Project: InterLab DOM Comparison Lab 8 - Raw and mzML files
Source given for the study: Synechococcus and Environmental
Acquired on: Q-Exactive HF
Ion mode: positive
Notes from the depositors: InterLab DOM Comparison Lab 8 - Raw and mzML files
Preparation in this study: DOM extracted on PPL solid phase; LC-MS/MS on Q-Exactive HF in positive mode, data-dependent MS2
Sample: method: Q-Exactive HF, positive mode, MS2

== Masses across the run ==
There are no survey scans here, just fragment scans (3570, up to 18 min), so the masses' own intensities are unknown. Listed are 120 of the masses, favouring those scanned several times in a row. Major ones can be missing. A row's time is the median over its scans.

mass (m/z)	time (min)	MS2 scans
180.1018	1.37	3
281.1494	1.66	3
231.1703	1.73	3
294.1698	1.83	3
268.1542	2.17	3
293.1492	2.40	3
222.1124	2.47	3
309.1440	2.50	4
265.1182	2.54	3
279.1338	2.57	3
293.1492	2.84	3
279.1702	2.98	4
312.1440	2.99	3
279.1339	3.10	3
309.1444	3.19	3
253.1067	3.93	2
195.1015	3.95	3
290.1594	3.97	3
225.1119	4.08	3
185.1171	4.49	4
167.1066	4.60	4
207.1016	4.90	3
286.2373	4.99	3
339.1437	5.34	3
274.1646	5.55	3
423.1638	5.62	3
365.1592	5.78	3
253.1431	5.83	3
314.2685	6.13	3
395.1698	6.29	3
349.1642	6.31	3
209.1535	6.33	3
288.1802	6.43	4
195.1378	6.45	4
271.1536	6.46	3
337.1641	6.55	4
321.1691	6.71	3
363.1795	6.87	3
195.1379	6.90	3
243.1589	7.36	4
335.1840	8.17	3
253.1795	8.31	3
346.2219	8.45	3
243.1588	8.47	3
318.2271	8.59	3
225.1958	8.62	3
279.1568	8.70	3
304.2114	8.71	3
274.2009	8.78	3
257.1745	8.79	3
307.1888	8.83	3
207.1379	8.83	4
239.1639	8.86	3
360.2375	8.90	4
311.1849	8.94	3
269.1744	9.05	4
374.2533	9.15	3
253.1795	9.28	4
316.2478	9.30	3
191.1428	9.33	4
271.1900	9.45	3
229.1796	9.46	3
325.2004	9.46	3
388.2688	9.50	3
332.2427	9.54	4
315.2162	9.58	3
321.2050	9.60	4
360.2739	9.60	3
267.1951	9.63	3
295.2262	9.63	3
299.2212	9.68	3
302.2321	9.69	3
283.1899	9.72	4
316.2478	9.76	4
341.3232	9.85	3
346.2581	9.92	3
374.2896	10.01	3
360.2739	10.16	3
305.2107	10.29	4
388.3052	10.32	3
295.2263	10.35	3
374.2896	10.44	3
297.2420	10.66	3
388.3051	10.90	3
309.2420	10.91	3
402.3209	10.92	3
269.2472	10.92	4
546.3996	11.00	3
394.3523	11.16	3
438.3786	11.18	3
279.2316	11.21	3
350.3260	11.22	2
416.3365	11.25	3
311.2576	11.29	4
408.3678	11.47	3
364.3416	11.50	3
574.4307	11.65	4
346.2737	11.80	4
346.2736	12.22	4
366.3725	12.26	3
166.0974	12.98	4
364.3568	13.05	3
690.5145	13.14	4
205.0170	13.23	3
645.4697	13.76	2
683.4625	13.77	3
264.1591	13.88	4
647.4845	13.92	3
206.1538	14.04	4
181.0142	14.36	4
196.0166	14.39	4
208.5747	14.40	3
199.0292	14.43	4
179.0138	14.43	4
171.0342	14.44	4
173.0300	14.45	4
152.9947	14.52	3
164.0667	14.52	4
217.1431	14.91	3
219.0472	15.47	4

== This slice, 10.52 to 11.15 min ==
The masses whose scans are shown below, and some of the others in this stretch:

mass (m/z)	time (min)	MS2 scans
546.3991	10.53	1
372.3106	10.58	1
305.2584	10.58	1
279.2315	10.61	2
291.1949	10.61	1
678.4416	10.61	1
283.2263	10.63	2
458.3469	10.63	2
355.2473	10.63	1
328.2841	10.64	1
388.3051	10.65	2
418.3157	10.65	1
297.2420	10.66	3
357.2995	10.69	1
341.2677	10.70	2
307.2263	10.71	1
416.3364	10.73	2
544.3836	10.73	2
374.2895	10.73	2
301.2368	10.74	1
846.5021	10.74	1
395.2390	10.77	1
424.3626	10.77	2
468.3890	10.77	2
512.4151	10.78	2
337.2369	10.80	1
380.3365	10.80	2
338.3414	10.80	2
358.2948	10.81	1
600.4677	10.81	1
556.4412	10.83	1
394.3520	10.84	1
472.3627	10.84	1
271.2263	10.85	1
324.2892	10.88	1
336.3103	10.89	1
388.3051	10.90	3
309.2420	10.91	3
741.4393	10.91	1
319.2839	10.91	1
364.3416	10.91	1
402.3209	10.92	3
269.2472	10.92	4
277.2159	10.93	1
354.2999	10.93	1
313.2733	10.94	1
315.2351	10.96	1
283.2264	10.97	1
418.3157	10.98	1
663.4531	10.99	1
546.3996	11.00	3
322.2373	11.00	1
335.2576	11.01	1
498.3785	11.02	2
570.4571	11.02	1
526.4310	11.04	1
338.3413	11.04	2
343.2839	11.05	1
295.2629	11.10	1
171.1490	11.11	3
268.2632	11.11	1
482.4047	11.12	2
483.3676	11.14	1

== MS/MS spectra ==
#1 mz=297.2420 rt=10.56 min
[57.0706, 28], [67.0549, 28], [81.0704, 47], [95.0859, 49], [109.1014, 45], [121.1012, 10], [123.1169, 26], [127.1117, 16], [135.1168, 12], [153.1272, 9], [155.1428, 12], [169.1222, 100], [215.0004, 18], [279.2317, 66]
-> Ion formula C18H33O3+; adduct and structure open. Confidence 1.00.
Fragment ions:
279.2317: C18H31O2+ (loss of H2O)
169.1222: C10H17O2+ (loss of C8H16O)
155.1428: C10H19O+ (loss of C8H14O2)
153.1272: C10H17O+ (loss of C8H16O2)
135.1168: C10H15+ (loss of C8H18O3)
127.1117: C8H15O+ (loss of C10H18O2)
123.1169: C9H15+ (loss of C9H18O3)
121.1012: C9H13+ (loss of C9H20O3)
109.1014: C8H13+ (loss of C10H20O3)
95.0859: C7H11+
81.0704: C6H9+
67.0549: C5H7+
57.0706: C4H9+

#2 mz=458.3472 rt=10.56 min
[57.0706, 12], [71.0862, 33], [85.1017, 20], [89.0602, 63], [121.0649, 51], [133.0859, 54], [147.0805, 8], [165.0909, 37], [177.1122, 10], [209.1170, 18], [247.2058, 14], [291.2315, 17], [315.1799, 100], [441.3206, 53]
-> C25H48NO6+; most likely C25H44O6 as [M+NH4]+. No structure assigned. Confidence 0.98. Class: Benzene and substituted derivatives.
Possible structures for C25H44O6 [M+NH4]+ (probability):
0.28 CCCCCCC(C)(C)c1ccc(OCCOCCOCCOCCOCCO)cc1
0.14 CCCCCCCCCc1ccc(OCCOCCOCCOCCOCCO)cc1
0.58 not listed
Fragment ions:
441.3206: C25H45O6+ (loss of NH3)
315.1799: C16H27O6+ (loss of C9H21N)
247.2058: C17H27O+
209.1170: C12H17O3+
165.0909: C10H13O2+
147.0805: C10H11O+
121.0649: C8H9O+
85.1017: C6H13+
71.0862: C5H11+
57.0706: C4H9+

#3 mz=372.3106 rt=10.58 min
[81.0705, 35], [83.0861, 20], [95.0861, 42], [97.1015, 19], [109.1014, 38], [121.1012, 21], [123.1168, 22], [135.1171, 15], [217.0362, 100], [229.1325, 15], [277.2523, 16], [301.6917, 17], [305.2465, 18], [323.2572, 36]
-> C21H42NO4+; most likely C21H38O4 as [M+NH4]+. No structure assigned. Confidence 0.91.
Fragment ions:
277.2523: C19H33O+
135.1171: C10H15+
123.1168: C9H15+
121.1012: C9H13+
109.1014: C8H13+
97.1015: C7H13+
95.0861: C7H11+
83.0861: C6H11+
81.0705: C6H9+

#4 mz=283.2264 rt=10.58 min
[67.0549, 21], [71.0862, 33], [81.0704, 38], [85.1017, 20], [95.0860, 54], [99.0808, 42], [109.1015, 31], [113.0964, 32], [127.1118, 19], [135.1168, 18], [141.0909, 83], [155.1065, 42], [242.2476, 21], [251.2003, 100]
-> A weak lead: FA 16:2;O methyl ester, C17H30O3, [M+H]+. Confidence 0.52.
Fragment ions:
251.2003: C16H27O2+ (loss of CH4O)
155.1065: C9H15O2+ (loss of C8H16O)
141.0909: C8H13O2+ (loss of C9H18O)
135.1168: C10H15+ (loss of C7H16O3)
127.1118: C8H15O+ (loss of C9H16O2)
113.0964: C7H13O+ (loss of C10H18O2)
109.1015: C8H13+ (loss of C9H18O3)
99.0808: C6H11O+ (loss of C11H20O2)
95.0860: C7H11+ (loss of C10H20O3)
85.1017: C6H13+ (loss of C11H18O3)
81.0704: C6H9+
71.0862: C5H11+
67.0549: C5H7+

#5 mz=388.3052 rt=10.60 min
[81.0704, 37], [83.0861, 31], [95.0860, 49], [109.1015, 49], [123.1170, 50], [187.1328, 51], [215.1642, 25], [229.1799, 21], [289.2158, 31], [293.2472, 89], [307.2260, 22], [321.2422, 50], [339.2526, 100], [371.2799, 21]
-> Ion formula C21H42NO5+; adduct and structure open. Confidence 1.00. Class: Fatty Acyls.
Fragment ions:
371.2799: C21H39O5+ (loss of NH3)
339.2526: C20H35O4+
321.2422: C20H33O3+
293.2472: C19H33O2+
289.2158: C19H29O2+
229.1799: C13H25O3+ (loss of C8H17NO2)
215.1642: C12H23O3+ (loss of C9H19NO2)
187.1328: C10H19O3+
123.1170: C9H15+
109.1015: C8H13+
95.0860: C7H11+
83.0861: C6H11+
81.0704: C6H9+

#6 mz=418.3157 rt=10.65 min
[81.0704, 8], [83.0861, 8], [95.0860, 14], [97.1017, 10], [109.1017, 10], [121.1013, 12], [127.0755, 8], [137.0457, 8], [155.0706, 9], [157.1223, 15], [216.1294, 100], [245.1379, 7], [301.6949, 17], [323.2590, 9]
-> Ion formula C22H44NO6+; adduct and structure open. A better scan would help confirm this.

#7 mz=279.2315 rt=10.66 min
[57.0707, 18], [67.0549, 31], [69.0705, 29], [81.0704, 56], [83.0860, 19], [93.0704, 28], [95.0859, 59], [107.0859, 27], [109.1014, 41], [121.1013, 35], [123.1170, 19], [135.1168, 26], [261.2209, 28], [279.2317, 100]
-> Ion formula C18H31O2+; adduct and structure open. Confidence 1.00. Class: Fatty Acyls.
Fragment ions:
279.2317: C18H31O2+ precursor
261.2209: C18H29O+ (loss of H2O)
135.1168: C10H15+ (loss of C8H16O2)
123.1170: C9H15+ (loss of C9H16O2)
121.1013: C9H13+ (loss of C9H18O2)
109.1014: C8H13+ (loss of C10H18O2)
107.0859: C8H11+ (loss of C10H20O2)
95.0859: C7H11+ (loss of C11H20O2)
93.0704: C7H9+ (loss of C11H22O2)
83.0860: C6H11+ (loss of C12H20O2)
81.0704: C6H9+ (loss of C12H22O2)
69.0705: C5H9+
67.0549: C5H7+
57.0707: C4H9+

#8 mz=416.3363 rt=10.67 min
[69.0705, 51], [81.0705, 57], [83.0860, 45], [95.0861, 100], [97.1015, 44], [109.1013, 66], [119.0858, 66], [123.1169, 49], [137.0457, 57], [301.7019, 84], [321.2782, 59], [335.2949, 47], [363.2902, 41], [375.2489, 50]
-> Ion formula C23H46NO5+; adduct and structure open. Confidence 0.93.
Fragment ions:
363.2902: C23H39O3+ (loss of 2 H2O + NH3)
335.2949: C22H39O2+
123.1169: C9H15+
119.0858: C9H11+
109.1013: C8H13+
97.1015: C7H13+
95.0861: C7H11+
83.0860: C6H11+
81.0705: C6H9+
69.0705: C5H9+

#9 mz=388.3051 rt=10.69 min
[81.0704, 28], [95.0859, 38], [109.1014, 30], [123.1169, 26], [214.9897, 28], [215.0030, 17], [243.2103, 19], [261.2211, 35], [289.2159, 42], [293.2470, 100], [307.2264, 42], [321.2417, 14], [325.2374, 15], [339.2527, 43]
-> C21H42NO5+; most likely C21H38O5 as [M+NH4]+. No structure assigned. Confidence 0.96.
Fragment ions:
339.2527: C20H35O4+
325.2374: C19H33O4+
307.2264: C19H31O3+
293.2470: C19H33O2+
289.2159: C19H29O2+
261.2211: C18H29O+
243.2103: C18H27+
123.1169: C9H15+
109.1014: C8H13+
95.0859: C7H11+
81.0704: C6H9+

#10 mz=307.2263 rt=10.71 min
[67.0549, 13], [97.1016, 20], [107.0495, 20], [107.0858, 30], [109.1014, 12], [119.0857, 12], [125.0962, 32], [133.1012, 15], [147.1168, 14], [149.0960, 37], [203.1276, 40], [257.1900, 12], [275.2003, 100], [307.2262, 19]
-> Ion formula C19H31O3+; adduct and structure open. Confidence 1.00.
Fragment ions:
307.2262: C19H31O3+ precursor
275.2003: C18H27O2+ (loss of CH4O)
257.1900: C18H25O+
149.0960: C10H13O+ (loss of C9H18O2)
147.1168: C11H15+ (loss of C8H16O3)
133.1012: C10H13+ (loss of C9H18O3)
125.0962: C8H13O+ (loss of C11H18O2)
119.0857: C9H11+ (loss of C10H20O3)
109.1014: C8H13+ (loss of C11H18O3)
107.0858: C8H11+
107.0495: C7H7O+
97.1016: C7H13+
67.0549: C5H7+

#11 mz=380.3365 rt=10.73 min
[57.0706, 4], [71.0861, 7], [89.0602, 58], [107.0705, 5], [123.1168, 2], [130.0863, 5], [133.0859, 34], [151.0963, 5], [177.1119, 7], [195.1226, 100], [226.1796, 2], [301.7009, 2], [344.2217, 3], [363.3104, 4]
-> [M+NH4]+ of C20H42O5; a weak lead is 3,6,9,12-Tetraoxatetracosan-1-ol, CCCCCCCCCCCCOCCOCCOCCOCCO or something close to it. Confidence 0.68. Class: Organooxygen compounds.
Fragment ions:
195.1226: C8H19O5+ (loss of C12H27N)
151.0963: C6H15O4+
107.0705: C4H11O3+
71.0861: C5H11+
57.0706: C4H9+

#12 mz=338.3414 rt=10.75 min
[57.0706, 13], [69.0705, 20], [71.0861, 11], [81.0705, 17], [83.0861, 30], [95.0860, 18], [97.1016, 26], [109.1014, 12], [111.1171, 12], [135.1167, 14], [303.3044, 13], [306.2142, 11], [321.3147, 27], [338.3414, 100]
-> A weak lead: FA 22:1 amide, C22H43NO, [M+H]+. Confidence 0.57.
Fragment ions:
338.3414: C22H44NO+ precursor
321.3147: C22H41O+ (loss of NH3)
303.3044: C22H39+ (loss of H2O + NH3)
135.1167: C10H15+
111.1171: C8H15+
109.1014: C8H13+
97.1016: C7H13+
95.0860: C7H11+
83.0861: C6H11+
81.0705: C6H9+
71.0861: C5H11+
69.0705: C5H9+
57.0706: C4H9+

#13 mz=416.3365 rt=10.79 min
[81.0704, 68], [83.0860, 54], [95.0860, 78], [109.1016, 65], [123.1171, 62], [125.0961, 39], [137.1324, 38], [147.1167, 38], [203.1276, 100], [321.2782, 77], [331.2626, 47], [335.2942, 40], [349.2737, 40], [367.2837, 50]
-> C23H46NO5+; most likely C23H42O5 as [M+NH4]+. No structure assigned. Confidence 0.72.
Fragment ions:
367.2837: C22H39O4+
349.2737: C22H37O3+
335.2942: C22H39O2+
203.1276: C10H19O4+
147.1167: C11H15+
137.1324: C10H17+
125.0961: C8H13O+
123.1171: C9H15+
109.1016: C8H13+
95.0860: C7H11+
83.0860: C6H11+
81.0704: C6H9+

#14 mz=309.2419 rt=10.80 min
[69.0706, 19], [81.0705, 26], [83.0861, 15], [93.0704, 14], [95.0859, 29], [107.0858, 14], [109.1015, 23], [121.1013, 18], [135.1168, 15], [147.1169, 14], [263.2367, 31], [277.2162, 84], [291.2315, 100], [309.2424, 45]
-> Ion formula C19H33O3+; adduct and structure open. Confidence 0.99. Class: Fatty Acyls.
Fragment ions:
309.2424: C19H33O3+ precursor
291.2315: C19H31O2+ (loss of H2O)
277.2162: C18H29O2+ (loss of CH4O)
263.2367: C18H31O+ (loss of CH2O2)
147.1169: C11H15+ (loss of C8H18O3)
135.1168: C10H15+ (loss of C9H18O3)
121.1013: C9H13+ (loss of C10H20O3)
109.1015: C8H13+
107.0858: C8H11+
95.0859: C7H11+
93.0704: C7H9+
83.0861: C6H11+
81.0705: C6H9+
69.0706: C5H9+

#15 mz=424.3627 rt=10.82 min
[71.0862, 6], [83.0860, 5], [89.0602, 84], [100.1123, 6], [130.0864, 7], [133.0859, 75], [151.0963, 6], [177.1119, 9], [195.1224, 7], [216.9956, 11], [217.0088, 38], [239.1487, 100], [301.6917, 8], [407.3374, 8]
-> [M+NH4]+ of C22H46O6; a weak lead is Laureth-5, CCCCCCCCCCCCOCCOCCOCCOCCOCCO or something close to it. Confidence 0.66. Class: Organooxygen compounds.
Fragment ions:
407.3374: C22H47O6+ (loss of NH3)
239.1487: C10H23O6+ (loss of C12H27N)
195.1224: C8H19O5+
151.0963: C6H15O4+
83.0860: C6H11+
71.0862: C5H11+

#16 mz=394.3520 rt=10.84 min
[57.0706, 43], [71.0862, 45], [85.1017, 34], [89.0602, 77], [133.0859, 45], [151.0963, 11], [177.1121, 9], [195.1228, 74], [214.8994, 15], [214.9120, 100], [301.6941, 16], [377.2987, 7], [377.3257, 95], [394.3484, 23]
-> C21H48NO5+; most likely C21H44O5 as [M+NH4]+. No structure assigned. Confidence 0.91. Class: Organooxygen compounds.
Possible structures for C21H44O5 [M+NH4]+ (probability):
0.49 2-[2-[2-(2-tridecoxyethoxy)ethoxy]ethoxy]ethanol, CCCCCCCCCCCCCOCCOCCOCCOCCO
0.06 2-[2-[2-[2-(11-methyldodecoxy)ethoxy]ethoxy]ethoxy]ethanol, CC(C)CCCCCCCCCCOCCOCCOCCOCCO
0.45 not listed
Fragment ions:
377.3257: C21H45O5+ (loss of NH3)
195.1228: C8H19O5+ (loss of C13H29N)
151.0963: C6H15O4+
85.1017: C6H13+
71.0862: C5H11+
57.0706: C4H9+

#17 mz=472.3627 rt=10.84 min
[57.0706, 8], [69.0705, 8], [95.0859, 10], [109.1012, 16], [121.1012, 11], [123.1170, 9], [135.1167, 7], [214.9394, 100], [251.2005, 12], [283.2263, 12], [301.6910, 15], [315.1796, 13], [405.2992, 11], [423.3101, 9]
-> C26H50NO6+; most likely C26H46O6 as [M+NH4]+. No structure assigned. Some main peaks are unassigned, so the spectrum may be mixed.

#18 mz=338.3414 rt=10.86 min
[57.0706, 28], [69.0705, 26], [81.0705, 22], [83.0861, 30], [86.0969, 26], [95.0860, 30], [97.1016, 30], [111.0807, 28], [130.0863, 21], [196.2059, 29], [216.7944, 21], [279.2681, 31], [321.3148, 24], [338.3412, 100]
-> C22H44NO+; most likely C22H43NO as [M+H]+. No structure assigned. Confidence 0.86.
Fragment ions:
338.3412: C22H44NO+ precursor
321.3148: C22H41O+ (loss of NH3)
279.2681: C19H35O+ (loss of C3H9N)
196.2059: C13H26N+ (loss of C9H18O)
111.0807: C7H11O+
97.1016: C7H13+
95.0860: C7H11+
86.0969: C5H12N+
83.0861: C6H11+
81.0705: C6H9+
69.0705: C5H9+
57.0706: C4H9+

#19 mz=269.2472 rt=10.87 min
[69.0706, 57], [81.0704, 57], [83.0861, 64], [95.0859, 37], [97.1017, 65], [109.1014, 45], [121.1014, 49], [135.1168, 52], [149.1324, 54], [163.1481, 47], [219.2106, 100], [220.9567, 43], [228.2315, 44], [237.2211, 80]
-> Ion formula C17H33O2+; adduct and structure open. Confidence 1.00. Class: Fatty Acyls.
Fragment ions:
237.2211: C16H29O+ (loss of CH4O)
219.2106: C16H27+
135.1168: C10H15+
121.1014: C9H13+
109.1014: C8H13+ (loss of C9H20O2)
97.1017: C7H13+ (loss of C10H20O2)
95.0859: C7H11+ (loss of C10H22O2)
83.0861: C6H11+ (loss of C11H22O2)
81.0704: C6H9+ (loss of C11H24O2)
69.0706: C5H9+

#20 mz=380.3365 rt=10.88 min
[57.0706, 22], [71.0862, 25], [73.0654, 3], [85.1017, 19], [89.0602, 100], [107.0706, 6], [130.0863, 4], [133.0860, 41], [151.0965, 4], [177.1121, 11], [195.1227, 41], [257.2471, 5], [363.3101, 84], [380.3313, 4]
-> [M+NH4]+ of C20H42O5; probably 3,6,9,12-Tetraoxatetracosan-1-ol, CCCCCCCCCCCCOCCOCCOCCOCCO or a near isomer. Confidence 0.81. Class: Organooxygen compounds.
Fragment ions:
363.3101: C20H43O5+ (loss of NH3)
195.1227: C8H19O5+ (loss of C12H27N)
151.0965: C6H15O4+
107.0706: C4H11O3+
85.1017: C6H13+
71.0862: C5H11+
57.0706: C4H9+

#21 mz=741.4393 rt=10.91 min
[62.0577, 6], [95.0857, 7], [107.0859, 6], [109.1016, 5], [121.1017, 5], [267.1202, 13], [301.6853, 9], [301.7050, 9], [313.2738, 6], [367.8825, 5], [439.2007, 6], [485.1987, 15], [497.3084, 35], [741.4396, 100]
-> C37H66NaO13+; most likely C37H66O13 as [M+Na]+. No structure assigned. A better scan would help confirm this. Confidence 0.76.
Fragment ions:
741.4396: C37H66NaO13+ precursor
497.3084: C25H46NaO8+
485.1987: C21H34NaO11+
313.2738: C19H37O3+
267.1202: C12H20NaO5+
121.1017: C9H13+
109.1016: C8H13+
107.0859: C8H11+
95.0857: C7H11+

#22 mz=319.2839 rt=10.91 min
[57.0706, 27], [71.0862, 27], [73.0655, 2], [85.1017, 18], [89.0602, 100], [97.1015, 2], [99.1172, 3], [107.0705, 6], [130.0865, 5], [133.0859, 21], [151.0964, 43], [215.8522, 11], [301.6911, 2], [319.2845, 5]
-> [M+H]+, C18H38O4, CCCCCCCCCCCCOCCOCCOCCO, Triethylene Glycol Monododecyl Ether [level 2] The spectrum does not place double bonds or branches.
Fragment ions:
319.2845: C18H39O4+ precursor
151.0964: C6H15O4+ (loss of C12H24)
107.0705: C4H11O3+
99.1172: C7H15+
97.1015: C7H13+
85.1017: C6H13+
73.0655: C4H9O+
71.0862: C5H11+
57.0706: C4H9+

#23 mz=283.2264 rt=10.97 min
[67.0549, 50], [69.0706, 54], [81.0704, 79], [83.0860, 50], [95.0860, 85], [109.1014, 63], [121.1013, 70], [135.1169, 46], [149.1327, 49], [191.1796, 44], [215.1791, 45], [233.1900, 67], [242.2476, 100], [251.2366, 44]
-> Ion formula C17H31O3+; adduct and structure open. Confidence 0.99.
Fragment ions:
233.1900: C16H25O+
215.1791: C16H23+
191.1796: C14H23+ (loss of C3H8O3)
149.1327: C11H17+ (loss of C6H14O3)
135.1169: C10H15+ (loss of C7H16O3)
121.1013: C9H13+ (loss of C8H18O3)
109.1014: C8H13+ (loss of C9H18O3)
95.0860: C7H11+ (loss of C10H20O3)
83.0860: C6H11+
81.0704: C6H9+
69.0706: C5H9+
67.0549: C5H7+

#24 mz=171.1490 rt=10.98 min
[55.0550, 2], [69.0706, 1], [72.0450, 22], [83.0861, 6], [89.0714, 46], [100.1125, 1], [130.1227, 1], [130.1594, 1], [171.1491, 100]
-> C9H19N2O+; most likely C9H18N2O as [M+H]+. No structure assigned. Confidence 0.90.
Possible structures for C9H18N2O [M+H]+ (probability):
0.28 3-Cyclohexyl-1,1-dimethylurea, CN(C)C(=O)NC1CCCCC1
0.72 not listed
Fragment ions:
171.1491: C9H19N2O+ precursor
89.0714: C3H9N2O+ (loss of C6H10)
83.0861: C6H11+ (loss of C3H8N2O)
72.0450: C3H6NO+ (loss of C6H13N)

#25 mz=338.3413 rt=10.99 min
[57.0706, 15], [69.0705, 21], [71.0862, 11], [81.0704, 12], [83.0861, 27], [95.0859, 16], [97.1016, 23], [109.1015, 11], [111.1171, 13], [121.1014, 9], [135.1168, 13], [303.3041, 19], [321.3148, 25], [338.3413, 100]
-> C22H44NO+; most likely C22H43NO as [M+H]+. No structure assigned. Confidence 0.95. Class: Fatty Acyls.
Fragment ions:
338.3413: C22H44NO+ precursor
321.3148: C22H41O+ (loss of NH3)
303.3041: C22H39+ (loss of H2O + NH3)
135.1168: C10H15+
121.1014: C9H13+
111.1171: C8H15+
109.1015: C8H13+
97.1016: C7H13+
95.0859: C7H11+
83.0861: C6H11+
81.0704: C6H9+
71.0862: C5H11+
69.0705: C5H9+
57.0706: C4H9+

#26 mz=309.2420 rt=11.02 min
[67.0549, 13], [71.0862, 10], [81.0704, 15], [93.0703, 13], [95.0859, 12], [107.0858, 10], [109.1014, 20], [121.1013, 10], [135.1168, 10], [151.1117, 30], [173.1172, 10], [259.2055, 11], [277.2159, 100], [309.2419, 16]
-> Likely the lipid FA 18:3;O methyl ester (C19H32O3, [M+H]+). Confidence 0.74.
Fragment ions:
309.2419: C19H33O3+ precursor
277.2159: C18H29O2+ (loss of CH4O)
259.2055: C18H27O+
173.1172: C9H17O3+ (loss of C10H16)
151.1117: C10H15O+ (loss of C9H18O2)
135.1168: C10H15+ (loss of C9H18O3)
121.1013: C9H13+ (loss of C10H20O3)
109.1014: C8H13+
107.0858: C8H11+
95.0859: C7H11+
93.0703: C7H9+
81.0704: C6H9+
71.0862: C5H11+
67.0549: C5H7+

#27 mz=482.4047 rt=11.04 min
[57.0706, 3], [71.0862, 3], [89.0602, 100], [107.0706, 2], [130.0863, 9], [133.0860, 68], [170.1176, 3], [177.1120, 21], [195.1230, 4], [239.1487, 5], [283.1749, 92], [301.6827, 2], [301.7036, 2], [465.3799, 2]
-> C25H56NO7+; most likely C25H52O7 as [M+NH4]+. No structure assigned. Confidence 0.88. Class: Organooxygen compounds.
Possible structures for C25H52O7 [M+NH4]+ (probability):
0.27 CCCCCCCCCCCCCOCCOCCOCCOCCOCCOCCO
0.08 CCCCCCCCCCCC(C)OCCOCCOCCOCCOCCOCCO (in silico)
0.65 not listed
Fragment ions:
283.1749: C12H27O7+ (loss of C13H29N)
239.1487: C10H23O6+
195.1230: C8H19O5+

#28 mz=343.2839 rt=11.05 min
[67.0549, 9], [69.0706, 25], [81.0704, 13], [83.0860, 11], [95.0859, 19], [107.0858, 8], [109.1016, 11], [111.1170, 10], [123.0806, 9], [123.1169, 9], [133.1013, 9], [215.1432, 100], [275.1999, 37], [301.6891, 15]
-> C20H39O4+; most likely C20H38O4 as [M+H]+. No structure assigned. Some main peaks are unassigned, so the spectrum may be mixed.

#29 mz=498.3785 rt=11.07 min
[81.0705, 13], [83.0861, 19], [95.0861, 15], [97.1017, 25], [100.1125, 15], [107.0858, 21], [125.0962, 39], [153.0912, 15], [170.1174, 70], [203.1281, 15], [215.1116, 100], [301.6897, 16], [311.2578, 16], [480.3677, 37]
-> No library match. No confident formula. Low-mass fragments fit 170.1174 C9H16NO2+, 153.0912 C9H13O2+, 125.0962 C8H13O+, 107.0858 C8H11+, 100.1125 C6H14N+, 97.1017 C7H13+, 95.0861 C7H11+, 83.0861 C6H11+.

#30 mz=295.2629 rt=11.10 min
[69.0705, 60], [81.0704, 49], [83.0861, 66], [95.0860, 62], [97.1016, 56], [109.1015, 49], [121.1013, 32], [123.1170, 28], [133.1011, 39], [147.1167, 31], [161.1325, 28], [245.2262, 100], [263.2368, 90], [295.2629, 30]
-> A weak lead: FA 18:1;O methyl ester, C19H36O3, [M+H-H2O]+. Confidence 0.66.
Fragment ions:
295.2629: C19H35O2+ precursor
263.2368: C18H31O+ (loss of CH4O)
245.2262: C18H29+
161.1325: C12H17+
147.1167: C11H15+
133.1011: C10H13+
123.1170: C9H15+ (loss of C10H20O2)
121.1013: C9H13+ (loss of C10H22O2)
109.1015: C8H13+ (loss of C11H22O2)
97.1016: C7H13+ (loss of C12H22O2)
95.0860: C7H11+
83.0861: C6H11+
81.0704: C6H9+
69.0705: C5H9+

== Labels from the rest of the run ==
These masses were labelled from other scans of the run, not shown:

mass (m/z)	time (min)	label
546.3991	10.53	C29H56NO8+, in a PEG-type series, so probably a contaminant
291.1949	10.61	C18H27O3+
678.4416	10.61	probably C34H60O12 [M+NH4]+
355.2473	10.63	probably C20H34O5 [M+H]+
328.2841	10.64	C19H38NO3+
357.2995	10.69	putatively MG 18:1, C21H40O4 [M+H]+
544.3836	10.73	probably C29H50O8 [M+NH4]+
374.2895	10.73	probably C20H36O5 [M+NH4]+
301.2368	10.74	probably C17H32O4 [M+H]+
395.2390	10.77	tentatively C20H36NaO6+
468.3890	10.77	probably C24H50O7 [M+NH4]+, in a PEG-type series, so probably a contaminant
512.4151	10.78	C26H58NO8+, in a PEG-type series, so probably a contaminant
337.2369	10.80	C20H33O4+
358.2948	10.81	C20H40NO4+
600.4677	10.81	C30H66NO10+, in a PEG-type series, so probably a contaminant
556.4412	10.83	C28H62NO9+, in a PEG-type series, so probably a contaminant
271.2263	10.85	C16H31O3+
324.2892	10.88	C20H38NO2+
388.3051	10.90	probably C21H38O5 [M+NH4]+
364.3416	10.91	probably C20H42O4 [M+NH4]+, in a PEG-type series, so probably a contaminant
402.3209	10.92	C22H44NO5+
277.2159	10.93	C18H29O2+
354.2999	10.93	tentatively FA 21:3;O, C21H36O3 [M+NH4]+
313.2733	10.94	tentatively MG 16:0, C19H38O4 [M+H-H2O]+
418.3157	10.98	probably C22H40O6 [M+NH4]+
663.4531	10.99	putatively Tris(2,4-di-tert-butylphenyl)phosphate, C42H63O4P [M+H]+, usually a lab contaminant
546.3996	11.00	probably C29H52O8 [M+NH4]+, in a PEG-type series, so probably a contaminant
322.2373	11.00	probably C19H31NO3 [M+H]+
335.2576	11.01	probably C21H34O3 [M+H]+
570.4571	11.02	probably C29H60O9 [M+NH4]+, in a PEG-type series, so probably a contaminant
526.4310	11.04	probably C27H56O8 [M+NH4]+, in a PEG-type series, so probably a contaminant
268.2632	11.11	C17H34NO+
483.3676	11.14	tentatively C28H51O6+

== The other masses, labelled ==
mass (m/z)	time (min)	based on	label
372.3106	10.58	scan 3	probably C21H38O4 [M+NH4]+
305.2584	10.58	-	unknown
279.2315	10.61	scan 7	C18H31O2+
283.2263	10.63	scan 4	tentatively FA 16:2;O methyl ester, C17H30O3 [M+H]+
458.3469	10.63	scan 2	probably C25H44O6 [M+NH4]+, in a PEG-type series, so probably a contaminant
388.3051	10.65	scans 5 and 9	probably C21H38O5 [M+NH4]+
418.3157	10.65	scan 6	probably C22H44NO6+
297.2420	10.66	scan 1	C18H33O3+
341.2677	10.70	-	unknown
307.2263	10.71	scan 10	C19H31O3+
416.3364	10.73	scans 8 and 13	probably C23H42O5 [M+NH4]+
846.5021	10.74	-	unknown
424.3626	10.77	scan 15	tentatively Laureth-5 or an isomer, C22H46O6 [M+NH4]+, usually a lab contaminant
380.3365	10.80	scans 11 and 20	likely 3,6,9,12-Tetraoxatetracosan-1-ol or an isomer, C20H42O5 [M+NH4]+, usually a lab contaminant
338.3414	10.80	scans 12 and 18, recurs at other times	tentatively FA 22:1 amide, C22H43NO [M+H]+, usually a lab contaminant (perhaps background, or a peak's tail)
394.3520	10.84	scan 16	probably C21H44O5 [M+NH4]+, in a PEG-type series, so probably a contaminant
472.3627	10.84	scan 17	probably C26H46O6 [M+NH4]+ (the spectrum may be mixed)
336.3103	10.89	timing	probably [M+NH4]+ of the molecule that gives 319.2839 (putatively Triethylene Glycol Monododecyl Ether or an isomer), usually a lab contaminant
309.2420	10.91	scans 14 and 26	likely FA 18:3;O methyl ester, C19H32O3 [M+H]+
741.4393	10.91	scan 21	probably C37H66O13 [M+Na]+
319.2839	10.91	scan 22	putatively Triethylene Glycol Monododecyl Ether or an isomer, C18H38O4 [M+H]+, usually a lab contaminant
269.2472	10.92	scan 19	C17H33O2+
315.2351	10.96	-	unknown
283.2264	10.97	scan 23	C17H31O3+
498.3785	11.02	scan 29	unknown
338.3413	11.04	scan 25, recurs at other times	probably C22H43NO [M+H]+ (perhaps background, or a peak's tail)
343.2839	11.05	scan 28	probably C20H38O4 [M+H]+ (the spectrum may be mixed)
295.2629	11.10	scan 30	tentatively FA 18:1;O methyl ester, C19H36O3 [M+H-H2O]+
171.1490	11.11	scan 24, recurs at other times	probably C9H18N2O [M+H]+ (perhaps background, or a peak's tail)
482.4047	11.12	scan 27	probably C25H52O7 [M+NH4]+, in a PEG-type series, so probably a contaminant

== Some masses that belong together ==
- At 10.91 min, 2 masses probably come from one molecule, putatively Triethylene Glycol Monododecyl Ether or an isomer (C18H38O4), usually a lab contaminant: 319.2839 [M+H]+ and 336.3103 [M+NH4]+.